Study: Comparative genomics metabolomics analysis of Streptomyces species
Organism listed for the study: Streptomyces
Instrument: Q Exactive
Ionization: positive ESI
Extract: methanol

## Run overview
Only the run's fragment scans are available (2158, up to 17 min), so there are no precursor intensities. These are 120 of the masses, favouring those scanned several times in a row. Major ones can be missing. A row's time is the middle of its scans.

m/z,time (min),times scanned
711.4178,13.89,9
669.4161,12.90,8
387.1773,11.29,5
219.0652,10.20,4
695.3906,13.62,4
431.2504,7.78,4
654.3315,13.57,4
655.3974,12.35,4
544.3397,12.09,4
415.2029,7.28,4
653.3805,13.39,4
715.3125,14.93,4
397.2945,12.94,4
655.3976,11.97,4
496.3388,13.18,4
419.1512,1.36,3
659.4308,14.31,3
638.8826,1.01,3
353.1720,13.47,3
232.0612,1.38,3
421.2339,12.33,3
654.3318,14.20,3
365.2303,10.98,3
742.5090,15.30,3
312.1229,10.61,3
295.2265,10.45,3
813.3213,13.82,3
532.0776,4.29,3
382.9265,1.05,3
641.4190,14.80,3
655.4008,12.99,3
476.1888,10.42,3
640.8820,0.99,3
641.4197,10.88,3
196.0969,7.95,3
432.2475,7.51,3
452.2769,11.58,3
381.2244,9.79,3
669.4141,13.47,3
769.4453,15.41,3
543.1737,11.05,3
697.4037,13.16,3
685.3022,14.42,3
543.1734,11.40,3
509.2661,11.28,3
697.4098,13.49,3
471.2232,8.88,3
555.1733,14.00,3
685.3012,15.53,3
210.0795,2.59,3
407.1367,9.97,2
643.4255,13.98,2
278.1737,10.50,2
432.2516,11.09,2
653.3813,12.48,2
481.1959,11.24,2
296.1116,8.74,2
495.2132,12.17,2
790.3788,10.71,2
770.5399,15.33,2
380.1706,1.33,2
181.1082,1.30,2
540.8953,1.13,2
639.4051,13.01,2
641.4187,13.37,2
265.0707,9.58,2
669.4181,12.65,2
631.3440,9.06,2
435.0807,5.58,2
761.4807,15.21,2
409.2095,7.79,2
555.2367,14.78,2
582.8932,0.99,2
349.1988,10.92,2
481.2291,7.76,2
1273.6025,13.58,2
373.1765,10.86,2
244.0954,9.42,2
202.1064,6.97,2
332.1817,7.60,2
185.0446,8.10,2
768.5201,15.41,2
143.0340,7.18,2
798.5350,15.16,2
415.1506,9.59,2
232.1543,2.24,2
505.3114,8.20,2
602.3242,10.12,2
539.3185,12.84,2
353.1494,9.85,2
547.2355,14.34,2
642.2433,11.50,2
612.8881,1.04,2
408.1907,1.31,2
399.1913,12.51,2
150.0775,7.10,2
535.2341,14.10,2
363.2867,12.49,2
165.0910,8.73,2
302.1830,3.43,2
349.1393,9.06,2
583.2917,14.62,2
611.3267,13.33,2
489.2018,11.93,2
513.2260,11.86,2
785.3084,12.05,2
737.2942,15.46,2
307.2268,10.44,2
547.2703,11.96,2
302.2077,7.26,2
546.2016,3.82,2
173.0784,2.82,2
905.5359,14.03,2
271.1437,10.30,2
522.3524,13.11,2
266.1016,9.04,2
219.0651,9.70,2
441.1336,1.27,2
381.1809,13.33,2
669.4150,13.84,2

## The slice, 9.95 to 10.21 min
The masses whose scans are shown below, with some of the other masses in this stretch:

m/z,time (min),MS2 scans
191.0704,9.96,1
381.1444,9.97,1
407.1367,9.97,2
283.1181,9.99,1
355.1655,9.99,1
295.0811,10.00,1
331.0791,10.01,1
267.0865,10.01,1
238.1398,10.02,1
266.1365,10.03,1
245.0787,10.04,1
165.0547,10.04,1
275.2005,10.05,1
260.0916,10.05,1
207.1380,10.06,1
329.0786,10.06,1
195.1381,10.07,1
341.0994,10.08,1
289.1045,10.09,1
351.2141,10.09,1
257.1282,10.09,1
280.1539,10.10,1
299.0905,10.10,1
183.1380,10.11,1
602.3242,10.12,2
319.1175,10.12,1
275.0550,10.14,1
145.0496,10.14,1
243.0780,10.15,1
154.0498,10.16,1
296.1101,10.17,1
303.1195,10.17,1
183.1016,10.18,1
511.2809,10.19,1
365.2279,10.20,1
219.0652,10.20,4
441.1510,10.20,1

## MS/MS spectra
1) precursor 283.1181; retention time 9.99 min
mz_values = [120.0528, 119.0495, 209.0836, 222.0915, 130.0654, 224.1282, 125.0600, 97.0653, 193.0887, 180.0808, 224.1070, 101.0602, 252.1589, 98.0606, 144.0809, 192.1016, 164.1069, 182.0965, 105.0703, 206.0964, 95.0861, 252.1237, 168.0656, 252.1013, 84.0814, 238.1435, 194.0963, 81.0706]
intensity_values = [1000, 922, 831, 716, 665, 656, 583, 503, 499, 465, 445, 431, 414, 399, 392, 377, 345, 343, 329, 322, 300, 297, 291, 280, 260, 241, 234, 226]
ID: Low-mass fragments fit 164.1069 C10H14NO+, 144.0809 C10H10N+, 130.0654 C9H8N+, 125.0600 C7H9O2+, 105.0703 C8H9+, 101.0602 C5H9O2+, 98.0606 C5H8NO+, 97.0653 C6H9O+, 95.0861 C7H11+, 84.0814 C5H10N+. Often a marker: 130.0654 (indole methylene), 84.0814 (lysine or pipecolate immonium); isomers are possible.

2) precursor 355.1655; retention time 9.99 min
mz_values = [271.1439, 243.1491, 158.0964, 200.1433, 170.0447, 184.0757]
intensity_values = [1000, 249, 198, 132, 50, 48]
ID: Ion formula probably C20H23N2O4+.
Structure candidates for C20H22N2O4 [M+H]+, most likely first: 0.08 CC(=O)CC(=O)N1C(=O)C2C3C(=O)N(C)c4cccc(c43)CC2C1(C)C (in silico); 0.03 Asperorydine H, CNc1cccc2c1C(=O)C1C3C(O)=C(C(C)=O)C(=O)N3C(C)(C)C1C2; 0.89 something else
Peaks: 271.1439 C16H19N2O2+ loss of C4H4O2; 243.1491 C15H19N2O+ loss of C5H4O3; 200.1433 C14H18N+ loss of C6H5NO4; 184.0757 C12H10NO+ loss of C8H13NO3; 170.0447 C7H8NO4+ loss of C13H15N; 158.0964 C11H12N+ loss of C9H11NO4

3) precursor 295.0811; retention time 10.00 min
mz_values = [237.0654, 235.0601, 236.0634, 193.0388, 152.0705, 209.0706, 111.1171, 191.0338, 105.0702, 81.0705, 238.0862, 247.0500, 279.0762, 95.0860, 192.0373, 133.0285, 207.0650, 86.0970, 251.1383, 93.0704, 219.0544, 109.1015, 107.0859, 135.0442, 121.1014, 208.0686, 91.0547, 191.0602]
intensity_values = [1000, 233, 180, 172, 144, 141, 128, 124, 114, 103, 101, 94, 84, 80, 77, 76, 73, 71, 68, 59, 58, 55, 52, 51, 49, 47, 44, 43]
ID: Composition C14H15O7+; not identified further. A better scan would help confirm this. Much of the strong signal is not assigned to this ion.

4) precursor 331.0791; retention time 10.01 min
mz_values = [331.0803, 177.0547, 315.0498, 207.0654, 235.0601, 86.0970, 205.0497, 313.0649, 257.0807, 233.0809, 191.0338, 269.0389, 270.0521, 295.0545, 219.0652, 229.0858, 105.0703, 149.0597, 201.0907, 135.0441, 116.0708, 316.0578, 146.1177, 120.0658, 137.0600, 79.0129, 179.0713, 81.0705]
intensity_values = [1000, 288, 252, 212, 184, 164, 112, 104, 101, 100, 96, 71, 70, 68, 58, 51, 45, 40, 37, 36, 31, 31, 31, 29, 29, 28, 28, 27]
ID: Low-mass fragments fit 146.1177 C7H16NO2+, 137.0600 C8H9O2+, 120.0658 C4H10NO3+, 116.0708 C5H10NO2+, 105.0703 C8H9+, 86.0970 C5H12N+, 81.0705 C6H9+. Often a marker: 86.0970 (leucine or isoleucine immonium); isomers are possible.

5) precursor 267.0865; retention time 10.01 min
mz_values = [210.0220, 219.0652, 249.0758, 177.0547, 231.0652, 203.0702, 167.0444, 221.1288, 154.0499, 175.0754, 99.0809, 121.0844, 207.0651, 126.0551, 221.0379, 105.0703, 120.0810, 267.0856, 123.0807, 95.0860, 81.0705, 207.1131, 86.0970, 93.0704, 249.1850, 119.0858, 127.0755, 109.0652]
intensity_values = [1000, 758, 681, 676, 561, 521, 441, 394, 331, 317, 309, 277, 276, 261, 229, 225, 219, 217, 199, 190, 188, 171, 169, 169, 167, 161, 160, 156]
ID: Mass differences fit H2O to 249.0758, 2 H2O to 231.0652, C2H4O2 to 207.0651, CH2O2 + H2O to 203.0702. Low-mass fragments fit 127.0755 C7H11O2+, 126.0551 C6H8NO2+, 123.0807 C8H11O+, 120.0810 C8H10N+, 119.0858 C9H11+, 109.0652 C7H9O+, 105.0703 C8H9+, 99.0809 C6H11O+, 95.0860 C7H11+, 93.0704 C7H9+, 86.0970 C5H12N+, 81.0705 C6H9+. Often a marker: 120.0810 (phenylalanine immonium), 86.0970 (leucine or isoleucine immonium); isomers are possible.

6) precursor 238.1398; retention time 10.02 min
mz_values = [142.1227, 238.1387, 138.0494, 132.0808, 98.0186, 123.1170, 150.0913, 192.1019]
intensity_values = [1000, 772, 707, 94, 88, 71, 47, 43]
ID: Low-mass fragments fit 142.1227 C8H16NO+, 123.1170 C9H15+.

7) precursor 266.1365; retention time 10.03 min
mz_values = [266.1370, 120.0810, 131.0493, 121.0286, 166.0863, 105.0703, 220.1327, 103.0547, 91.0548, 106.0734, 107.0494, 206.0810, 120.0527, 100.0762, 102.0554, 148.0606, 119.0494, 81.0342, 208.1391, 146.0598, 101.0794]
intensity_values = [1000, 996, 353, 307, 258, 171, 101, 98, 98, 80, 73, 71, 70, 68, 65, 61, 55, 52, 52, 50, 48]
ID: Tentative formulas, best first: C12H21NNaO4+, score 0.12. Mass differences fit CH2O2 to 220.1327. Low-mass fragments fit 148.0606 C5H10NO4+, 102.0554 C4H8NO2+, 100.0762 C5H10NO+, 81.0342 C5H5O+.

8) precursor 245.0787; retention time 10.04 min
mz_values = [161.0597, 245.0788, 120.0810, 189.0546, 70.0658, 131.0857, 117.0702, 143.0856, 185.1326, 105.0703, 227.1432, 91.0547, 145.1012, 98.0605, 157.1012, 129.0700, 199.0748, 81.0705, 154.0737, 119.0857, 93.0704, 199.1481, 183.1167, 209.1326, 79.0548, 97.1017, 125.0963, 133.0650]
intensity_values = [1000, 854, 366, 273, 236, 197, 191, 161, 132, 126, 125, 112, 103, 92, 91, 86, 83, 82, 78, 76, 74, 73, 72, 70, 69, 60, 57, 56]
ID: Low-mass fragments fit 145.1012 C11H13+, 143.0856 C11H11+, 131.0857 C10H11+, 129.0700 C10H9+, 125.0963 C8H13O+, 119.0857 C9H11+, 117.0702 C9H9+, 105.0703 C8H9+, 98.0605 C5H8NO+, 93.0704 C7H9+, 91.0547 C7H7+, 81.0705 C6H9+, 79.0548 C6H7+.

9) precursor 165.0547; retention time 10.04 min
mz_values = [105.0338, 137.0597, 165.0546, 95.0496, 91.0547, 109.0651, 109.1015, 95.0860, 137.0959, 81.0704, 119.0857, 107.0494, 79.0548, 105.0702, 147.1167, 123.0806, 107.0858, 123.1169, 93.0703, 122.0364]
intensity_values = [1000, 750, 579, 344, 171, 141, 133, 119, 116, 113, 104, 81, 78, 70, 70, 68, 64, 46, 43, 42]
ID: Composition C9H9O3+; not identified further.
Peaks: 165.0546 precursor; 137.0597 C8H9O2+ loss of CO; 109.0651 C7H9O+ loss of C2O2; 107.0494 C7H7O+ loss of C2H2O2; 105.0338 C7H5O+ loss of C2H4O2; 95.0496 C6H7O+ loss of C3H2O2; 93.0703 C7H9+ loss of C2O3; 91.0547 C7H7+ loss of C2H2O3; 81.0704 C6H9+ loss of C3O3; 79.0548 C6H7+ loss of C3H2O3

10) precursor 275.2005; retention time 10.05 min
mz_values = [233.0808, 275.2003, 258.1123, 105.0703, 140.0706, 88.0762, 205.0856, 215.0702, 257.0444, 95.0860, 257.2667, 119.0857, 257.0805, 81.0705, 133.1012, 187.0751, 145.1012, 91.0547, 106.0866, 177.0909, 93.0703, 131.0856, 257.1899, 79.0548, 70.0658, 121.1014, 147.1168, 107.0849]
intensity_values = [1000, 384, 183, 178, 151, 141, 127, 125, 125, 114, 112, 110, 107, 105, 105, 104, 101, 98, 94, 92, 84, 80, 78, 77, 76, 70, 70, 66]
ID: Composition C18H27O2+; not identified further. A better scan would help confirm this.

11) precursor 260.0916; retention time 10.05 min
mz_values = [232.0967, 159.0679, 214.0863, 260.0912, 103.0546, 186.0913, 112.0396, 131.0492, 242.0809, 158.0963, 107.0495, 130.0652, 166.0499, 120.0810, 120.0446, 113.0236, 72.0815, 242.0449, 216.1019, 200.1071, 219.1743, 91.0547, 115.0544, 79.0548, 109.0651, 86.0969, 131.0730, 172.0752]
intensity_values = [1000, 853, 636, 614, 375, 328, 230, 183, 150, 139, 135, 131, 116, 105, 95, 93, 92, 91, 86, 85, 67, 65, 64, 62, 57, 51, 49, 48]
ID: Composition C14H14NO4+; not identified further.
Peaks: 260.0912 precursor; 242.0809 C14H12NO3+ loss of H2O; 232.0967 C13H14NO3+ loss of CO; 216.1019 C13H14NO2+ loss of CO2; 214.0863 C13H12NO2+ loss of CH2O2; 186.0913 C12H12NO+ loss of C2H2O3; 172.0752 C11H10NO+ loss of C3H4O3; 166.0499 C8H8NO3+ loss of C6H6O; 159.0679 C10H9NO+•; 158.0963 C11H12N+ loss of C3H2O4; 131.0492 C9H7O+ loss of C5H7NO3; 130.0652 C9H8N+ loss of C5H6O4; 120.0810 C8H10N+ loss of C6H4O4; 120.0446 C7H6NO+ loss of C7H8O3; 115.0544 C9H7+ loss of C5H7NO4; 113.0236 C5H5O3+ loss of C9H9NO; 112.0396 C5H6NO2+ loss of C9H8O2; 109.0651 C7H9O+ loss of C7H5NO3; 107.0495 C7H7O+ loss of C7H7NO3; 103.0546 C8H7+ loss of C6H7NO4; 91.0547 C7H7+ loss of C7H7NO4; 79.0548 C6H7+ loss of C8H7NO4

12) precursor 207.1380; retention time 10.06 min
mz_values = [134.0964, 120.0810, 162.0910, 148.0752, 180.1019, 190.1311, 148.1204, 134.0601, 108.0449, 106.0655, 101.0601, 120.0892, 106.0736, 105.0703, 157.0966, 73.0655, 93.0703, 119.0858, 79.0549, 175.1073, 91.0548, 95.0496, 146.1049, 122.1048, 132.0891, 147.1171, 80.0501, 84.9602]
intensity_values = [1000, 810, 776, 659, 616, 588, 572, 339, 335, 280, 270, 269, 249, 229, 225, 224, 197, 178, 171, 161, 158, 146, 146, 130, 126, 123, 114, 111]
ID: Mass differences fit C2H4O2 to 147.1171. Low-mass fragments fit 147.1171 C11H15+, 134.0964 C9H12N+, 134.0601 C8H8NO+, 119.0858 C9H11+, 105.0703 C8H9+, 101.0601 C5H9O2+, 95.0496 C6H7O+, 93.0703 C7H9+, 91.0548 C7H7+, 79.0549 C6H7+, 73.0655 C4H9O+. Often a marker: 91.0548 (benzyl or tropylium); isomers are possible.

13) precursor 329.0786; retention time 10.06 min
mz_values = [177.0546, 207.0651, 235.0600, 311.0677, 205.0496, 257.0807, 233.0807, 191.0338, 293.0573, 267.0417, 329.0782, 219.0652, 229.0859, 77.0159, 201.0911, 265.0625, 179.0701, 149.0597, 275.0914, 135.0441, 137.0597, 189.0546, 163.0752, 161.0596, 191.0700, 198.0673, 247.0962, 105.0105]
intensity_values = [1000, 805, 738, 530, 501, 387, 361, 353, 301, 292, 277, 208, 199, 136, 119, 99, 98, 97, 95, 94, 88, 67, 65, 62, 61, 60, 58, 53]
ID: Tentatively Peyroisocoumarin A, COc1cc(O)c2c(=O)oc(CC(O)C(Cl)C(C)O)cc2c1 or a related isomer (C15H17ClO6, [M+H]+). Likely class: Isocoumarins and derivatives.
Structure candidates for C15H17ClO6 [M+H]+, most likely first: 0.41 Peyroisocoumarin A, COc1cc(O)c2c(=O)oc(CC(O)C(Cl)C(C)O)cc2c1; 0.03 COc1cc(O)c2c(=O)oc(CC(O)CC(O)CCl)cc2c1 (in silico); 0.56 something else
Peaks: 329.0782 precursor; 275.0914 C15H15O5+; 267.0417 C13H12ClO4+ loss of C2H6O2; 265.0625 C14H14ClO3+ loss of CH2O2 + H2O; 257.0807 C15H13O4+; 247.0962 C14H15O4+ loss of CH3ClO2; 235.0600 C12H11O5+ loss of C3H7ClO; 233.0807 C13H13O4+ loss of C2H5ClO2; 229.0859 C14H13O3+; 219.0652 C12H11O4+ loss of C3H7ClO2; 207.0651 C11H11O4+ loss of C4H7ClO2; 205.0496 C11H9O4+ loss of C4H9ClO2; 201.0911 C13H13O2+ loss of C2H5ClO4; 191.0700 C11H11O3+ loss of C4H7ClO3; 191.0338 C10H7O4+ loss of C5H11ClO2; 189.0546 C11H9O3+ loss of C4H9ClO3; 179.0701 C10H11O3+ loss of C5H7ClO3; 177.0546 C10H9O3+ loss of C5H9ClO3; 163.0752 C10H11O2+ loss of C5H7ClO4; 161.0596 C10H9O2+ loss of C5H9ClO4; 149.0597 C9H9O2+ loss of C6H9ClO4; 137.0597 C8H9O2+ loss of C7H9ClO4; 135.0441 C8H7O2+ loss of C7H11ClO4; 105.0105 C4H6ClO+; 77.0159 C3H6Cl+

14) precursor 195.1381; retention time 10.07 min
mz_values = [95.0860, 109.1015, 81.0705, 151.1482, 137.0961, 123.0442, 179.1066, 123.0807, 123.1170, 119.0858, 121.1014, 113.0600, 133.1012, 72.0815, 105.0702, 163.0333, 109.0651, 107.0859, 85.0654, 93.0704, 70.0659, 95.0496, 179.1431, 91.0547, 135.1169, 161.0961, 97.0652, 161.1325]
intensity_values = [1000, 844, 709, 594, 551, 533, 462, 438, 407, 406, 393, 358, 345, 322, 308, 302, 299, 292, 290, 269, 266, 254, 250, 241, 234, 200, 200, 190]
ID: Mass differences fit CO2 to 151.1482, C2H4O2 to 135.1169. Low-mass fragments fit 161.1325 C12H17+, 151.1482 C11H19+, 137.0961 C9H13O+, 135.1169 C10H15+, 133.1012 C10H13+, 123.1170 C9H15+, 123.0807 C8H11O+, 123.0442 C7H7O2+, 121.1014 C9H13+, 119.0858 C9H11+, 113.0600 C6H9O2+, 109.1015 C8H13+, 109.0651 C7H9O+, 107.0859 C8H11+, 105.0702 C8H9+, 97.0652 C6H9O+, 95.0860 C7H11+, 95.0496 C6H7O+, 93.0704 C7H9+, 91.0547 C7H7+, 85.0654 C5H9O+, 81.0705 C6H9+. Often a marker: 91.0547 (benzyl or tropylium); isomers are possible.

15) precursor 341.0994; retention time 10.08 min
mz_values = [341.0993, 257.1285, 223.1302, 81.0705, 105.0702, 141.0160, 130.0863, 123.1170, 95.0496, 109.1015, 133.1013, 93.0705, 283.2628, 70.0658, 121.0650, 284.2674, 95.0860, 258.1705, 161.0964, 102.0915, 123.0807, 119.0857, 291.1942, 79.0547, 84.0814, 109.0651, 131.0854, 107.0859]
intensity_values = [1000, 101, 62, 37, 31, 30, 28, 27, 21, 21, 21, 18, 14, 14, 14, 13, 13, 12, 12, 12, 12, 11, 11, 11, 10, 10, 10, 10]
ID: Low-mass fragments fit 133.1013 C10H13+, 131.0854 C10H11+, 130.0863 C6H12NO2+, 123.1170 C9H15+, 123.0807 C8H11O+, 121.0650 C8H9O+, 119.0857 C9H11+, 109.1015 C8H13+, 109.0651 C7H9O+, 107.0859 C8H11+, 105.0702 C8H9+, 102.0915 C5H12NO+, 95.0860 C7H11+, 95.0496 C6H7O+, 93.0705 C7H9+, 84.0814 C5H10N+, 81.0705 C6H9+, 79.0547 C6H7+, 70.0658 C4H8N+.

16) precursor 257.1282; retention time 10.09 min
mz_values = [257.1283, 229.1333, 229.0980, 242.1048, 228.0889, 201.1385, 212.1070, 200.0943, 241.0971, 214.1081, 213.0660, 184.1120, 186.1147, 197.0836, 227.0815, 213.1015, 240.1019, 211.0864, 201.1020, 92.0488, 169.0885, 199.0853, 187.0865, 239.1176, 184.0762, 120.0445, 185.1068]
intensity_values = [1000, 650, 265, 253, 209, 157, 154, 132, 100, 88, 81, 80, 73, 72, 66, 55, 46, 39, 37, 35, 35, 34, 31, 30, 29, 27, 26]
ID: Composition C15H17N2O2+; not identified further.
Peaks: 257.1283 precursor; 242.1048 C14H14N2O2+•; 241.0971 C14H13N2O2+ loss of CH4; 240.1019 C15H14NO2+ loss of NH3; 239.1176 C15H15N2O+ loss of H2O; 229.1333 C14H17N2O+ loss of CO; 229.0980 C13H13N2O2+ loss of C2H4; 227.0815 C13H11N2O2+ loss of C2H6; 213.0660 C12H9N2O2+ loss of C3H8; 212.1070 C14H14NO+ loss of CH3NO; 211.0864 C13H11N2O+ loss of C2H6O; 201.1385 C13H17N2+ loss of C2O2; 201.1020 C12H13N2O+ loss of C3H4O; 200.0943 C12H12N2O+•; 197.0836 C13H11NO+•; 187.0865 C11H11N2O+ loss of C4H6O; 186.1147 C12H14N2+•; 185.1068 C12H13N2+ loss of C3H4O2; 184.1120 C13H14N+ loss of C2H3NO2; 184.0762 C12H10NO+ loss of C3H7NO; 120.0445 C7H6NO+ loss of C8H11NO; 92.0488 C6H6N+ loss of C9H11NO2

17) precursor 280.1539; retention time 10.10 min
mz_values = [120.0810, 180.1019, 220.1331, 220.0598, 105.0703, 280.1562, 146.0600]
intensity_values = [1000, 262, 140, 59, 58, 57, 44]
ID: Level 3: related to the [M+H]+ ion of 3-hydroxypentanoyl phenylalanine, CCC(O)CC(=O)NC(Cc1ccccc1)C(=O)O, with +CH2 (+14.0157 Da). So [M+H]+ of C15H21NO4. Reads as one more CH2 (methylated form or homolog). The formula is firmer than the structure.
Peaks: 280.1562 precursor; 220.1331 C13H18NO2+ loss of C2H4O2; 180.1019 C10H14NO2+ loss of C5H8O2; 146.0600 C9H8NO+ loss of C6H14O3; 120.0810 C8H10N+ loss of C7H12O4

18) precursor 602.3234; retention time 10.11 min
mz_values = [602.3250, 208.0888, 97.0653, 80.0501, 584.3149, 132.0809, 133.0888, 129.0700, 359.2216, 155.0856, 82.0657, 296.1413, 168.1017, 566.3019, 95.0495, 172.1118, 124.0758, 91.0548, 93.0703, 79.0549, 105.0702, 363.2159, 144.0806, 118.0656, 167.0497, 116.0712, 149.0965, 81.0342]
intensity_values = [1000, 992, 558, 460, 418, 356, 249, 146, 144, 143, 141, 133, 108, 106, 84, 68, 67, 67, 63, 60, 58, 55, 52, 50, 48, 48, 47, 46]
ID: Tentative formulas, best first: C35H44N3O6+, score 0.19. Mass differences fit H2O to 584.3149. Low-mass fragments fit 155.0856 C12H11+, 132.0809 C9H10N+, 129.0700 C10H9+, 124.0758 C7H10NO+, 118.0656 C8H8N+, 105.0702 C8H9+, 97.0653 C6H9O+, 95.0495 C6H7O+, 93.0703 C7H9+, 91.0548 C7H7+, 82.0657 C5H8N+, 80.0501 C5H6N+, 79.0549 C6H7+.

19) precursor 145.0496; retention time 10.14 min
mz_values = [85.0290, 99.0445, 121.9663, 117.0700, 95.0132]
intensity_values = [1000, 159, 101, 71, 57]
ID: Composition C6H9O4+; not identified further.
Peaks: 99.0445 C5H7O2+ loss of CH2O2; 95.0132 C5H3O2+; 85.0290 C4H5O2+ loss of C2H4O2

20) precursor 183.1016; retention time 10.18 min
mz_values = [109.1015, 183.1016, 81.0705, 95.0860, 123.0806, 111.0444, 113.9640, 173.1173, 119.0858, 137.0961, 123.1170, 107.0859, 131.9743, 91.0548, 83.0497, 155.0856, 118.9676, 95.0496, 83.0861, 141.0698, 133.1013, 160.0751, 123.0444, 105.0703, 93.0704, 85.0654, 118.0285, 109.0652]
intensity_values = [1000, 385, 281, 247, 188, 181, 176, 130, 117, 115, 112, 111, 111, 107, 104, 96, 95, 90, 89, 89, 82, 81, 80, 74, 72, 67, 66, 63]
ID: Composition C10H15O3+; not identified further.
Structure candidates for C10H14O3 [M+H]+, most likely first: 0.17 Furfuryl pentanoate, CCCCC(=O)OCc1ccco1; 0.07 Camphoric anhydride, CC12CCC(C(=O)OC1=O)C2(C)C; 0.76 something else
Peaks: 183.1016 precursor; 137.0961 C9H13O+ loss of CH2O2; 123.0806 C8H11O+ loss of C2H4O2; 123.0444 C7H7O2+ loss of C3H8O; 119.0858 C9H11+ loss of CH2O2 + H2O; 111.0444 C6H7O2+ loss of C4H8O; 109.1015 C8H13+ loss of C2H2O3; 109.0652 C7H9O+ loss of C3H6O2; 107.0859 C8H11+ loss of C2H4O3; 105.0703 C8H9+ loss of C2H6O3; 95.0860 C7H11+ loss of C3H4O3; 95.0496 C6H7O+ loss of C4H8O2; 93.0704 C7H9+ loss of C3H6O3; 91.0548 C7H7+ loss of C3H8O3; 85.0654 C5H9O+ loss of C5H6O2; 83.0861 C6H11+ loss of C4H4O3; 83.0497 C5H7O+ loss of C5H8O2; 81.0705 C6H9+ loss of C4H6O3

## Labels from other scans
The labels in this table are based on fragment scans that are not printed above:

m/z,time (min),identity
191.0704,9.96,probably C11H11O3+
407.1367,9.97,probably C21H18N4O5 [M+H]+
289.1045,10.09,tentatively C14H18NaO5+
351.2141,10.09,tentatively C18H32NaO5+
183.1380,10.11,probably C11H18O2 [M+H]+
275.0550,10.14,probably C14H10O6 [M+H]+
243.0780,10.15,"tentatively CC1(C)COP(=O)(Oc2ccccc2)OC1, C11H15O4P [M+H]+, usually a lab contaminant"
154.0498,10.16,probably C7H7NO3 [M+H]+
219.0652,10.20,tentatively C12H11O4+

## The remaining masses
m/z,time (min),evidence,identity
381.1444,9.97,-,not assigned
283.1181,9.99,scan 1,not assigned
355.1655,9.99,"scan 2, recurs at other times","tentatively C20H23N2O4+ (perhaps background, or a peak's tail)"
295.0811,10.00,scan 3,probably C14H15O7+ (the spectrum may be mixed)
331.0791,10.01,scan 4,not assigned
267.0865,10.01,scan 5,not assigned
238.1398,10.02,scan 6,not assigned
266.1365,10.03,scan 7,not assigned
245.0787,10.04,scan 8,not assigned
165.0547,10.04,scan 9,C9H9O3+
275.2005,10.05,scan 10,probably C18H27O2+
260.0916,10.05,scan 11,C14H14NO4+
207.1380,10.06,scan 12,not assigned
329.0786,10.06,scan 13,"tentatively Peyroisocoumarin A or an isomer, C15H17ClO6 [M+H]+"
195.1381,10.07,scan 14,not assigned
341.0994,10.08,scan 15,not assigned
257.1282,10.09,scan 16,C15H17N2O2+
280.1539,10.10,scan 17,probably C15H21NO4 [M+H]+
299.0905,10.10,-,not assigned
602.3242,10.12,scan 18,not assigned
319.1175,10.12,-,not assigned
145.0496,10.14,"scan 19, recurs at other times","C6H9O4+ (perhaps background, or a peak's tail)"
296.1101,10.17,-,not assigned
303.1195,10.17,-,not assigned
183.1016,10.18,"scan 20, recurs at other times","C10H15O3+ (perhaps background, or a peak's tail)"
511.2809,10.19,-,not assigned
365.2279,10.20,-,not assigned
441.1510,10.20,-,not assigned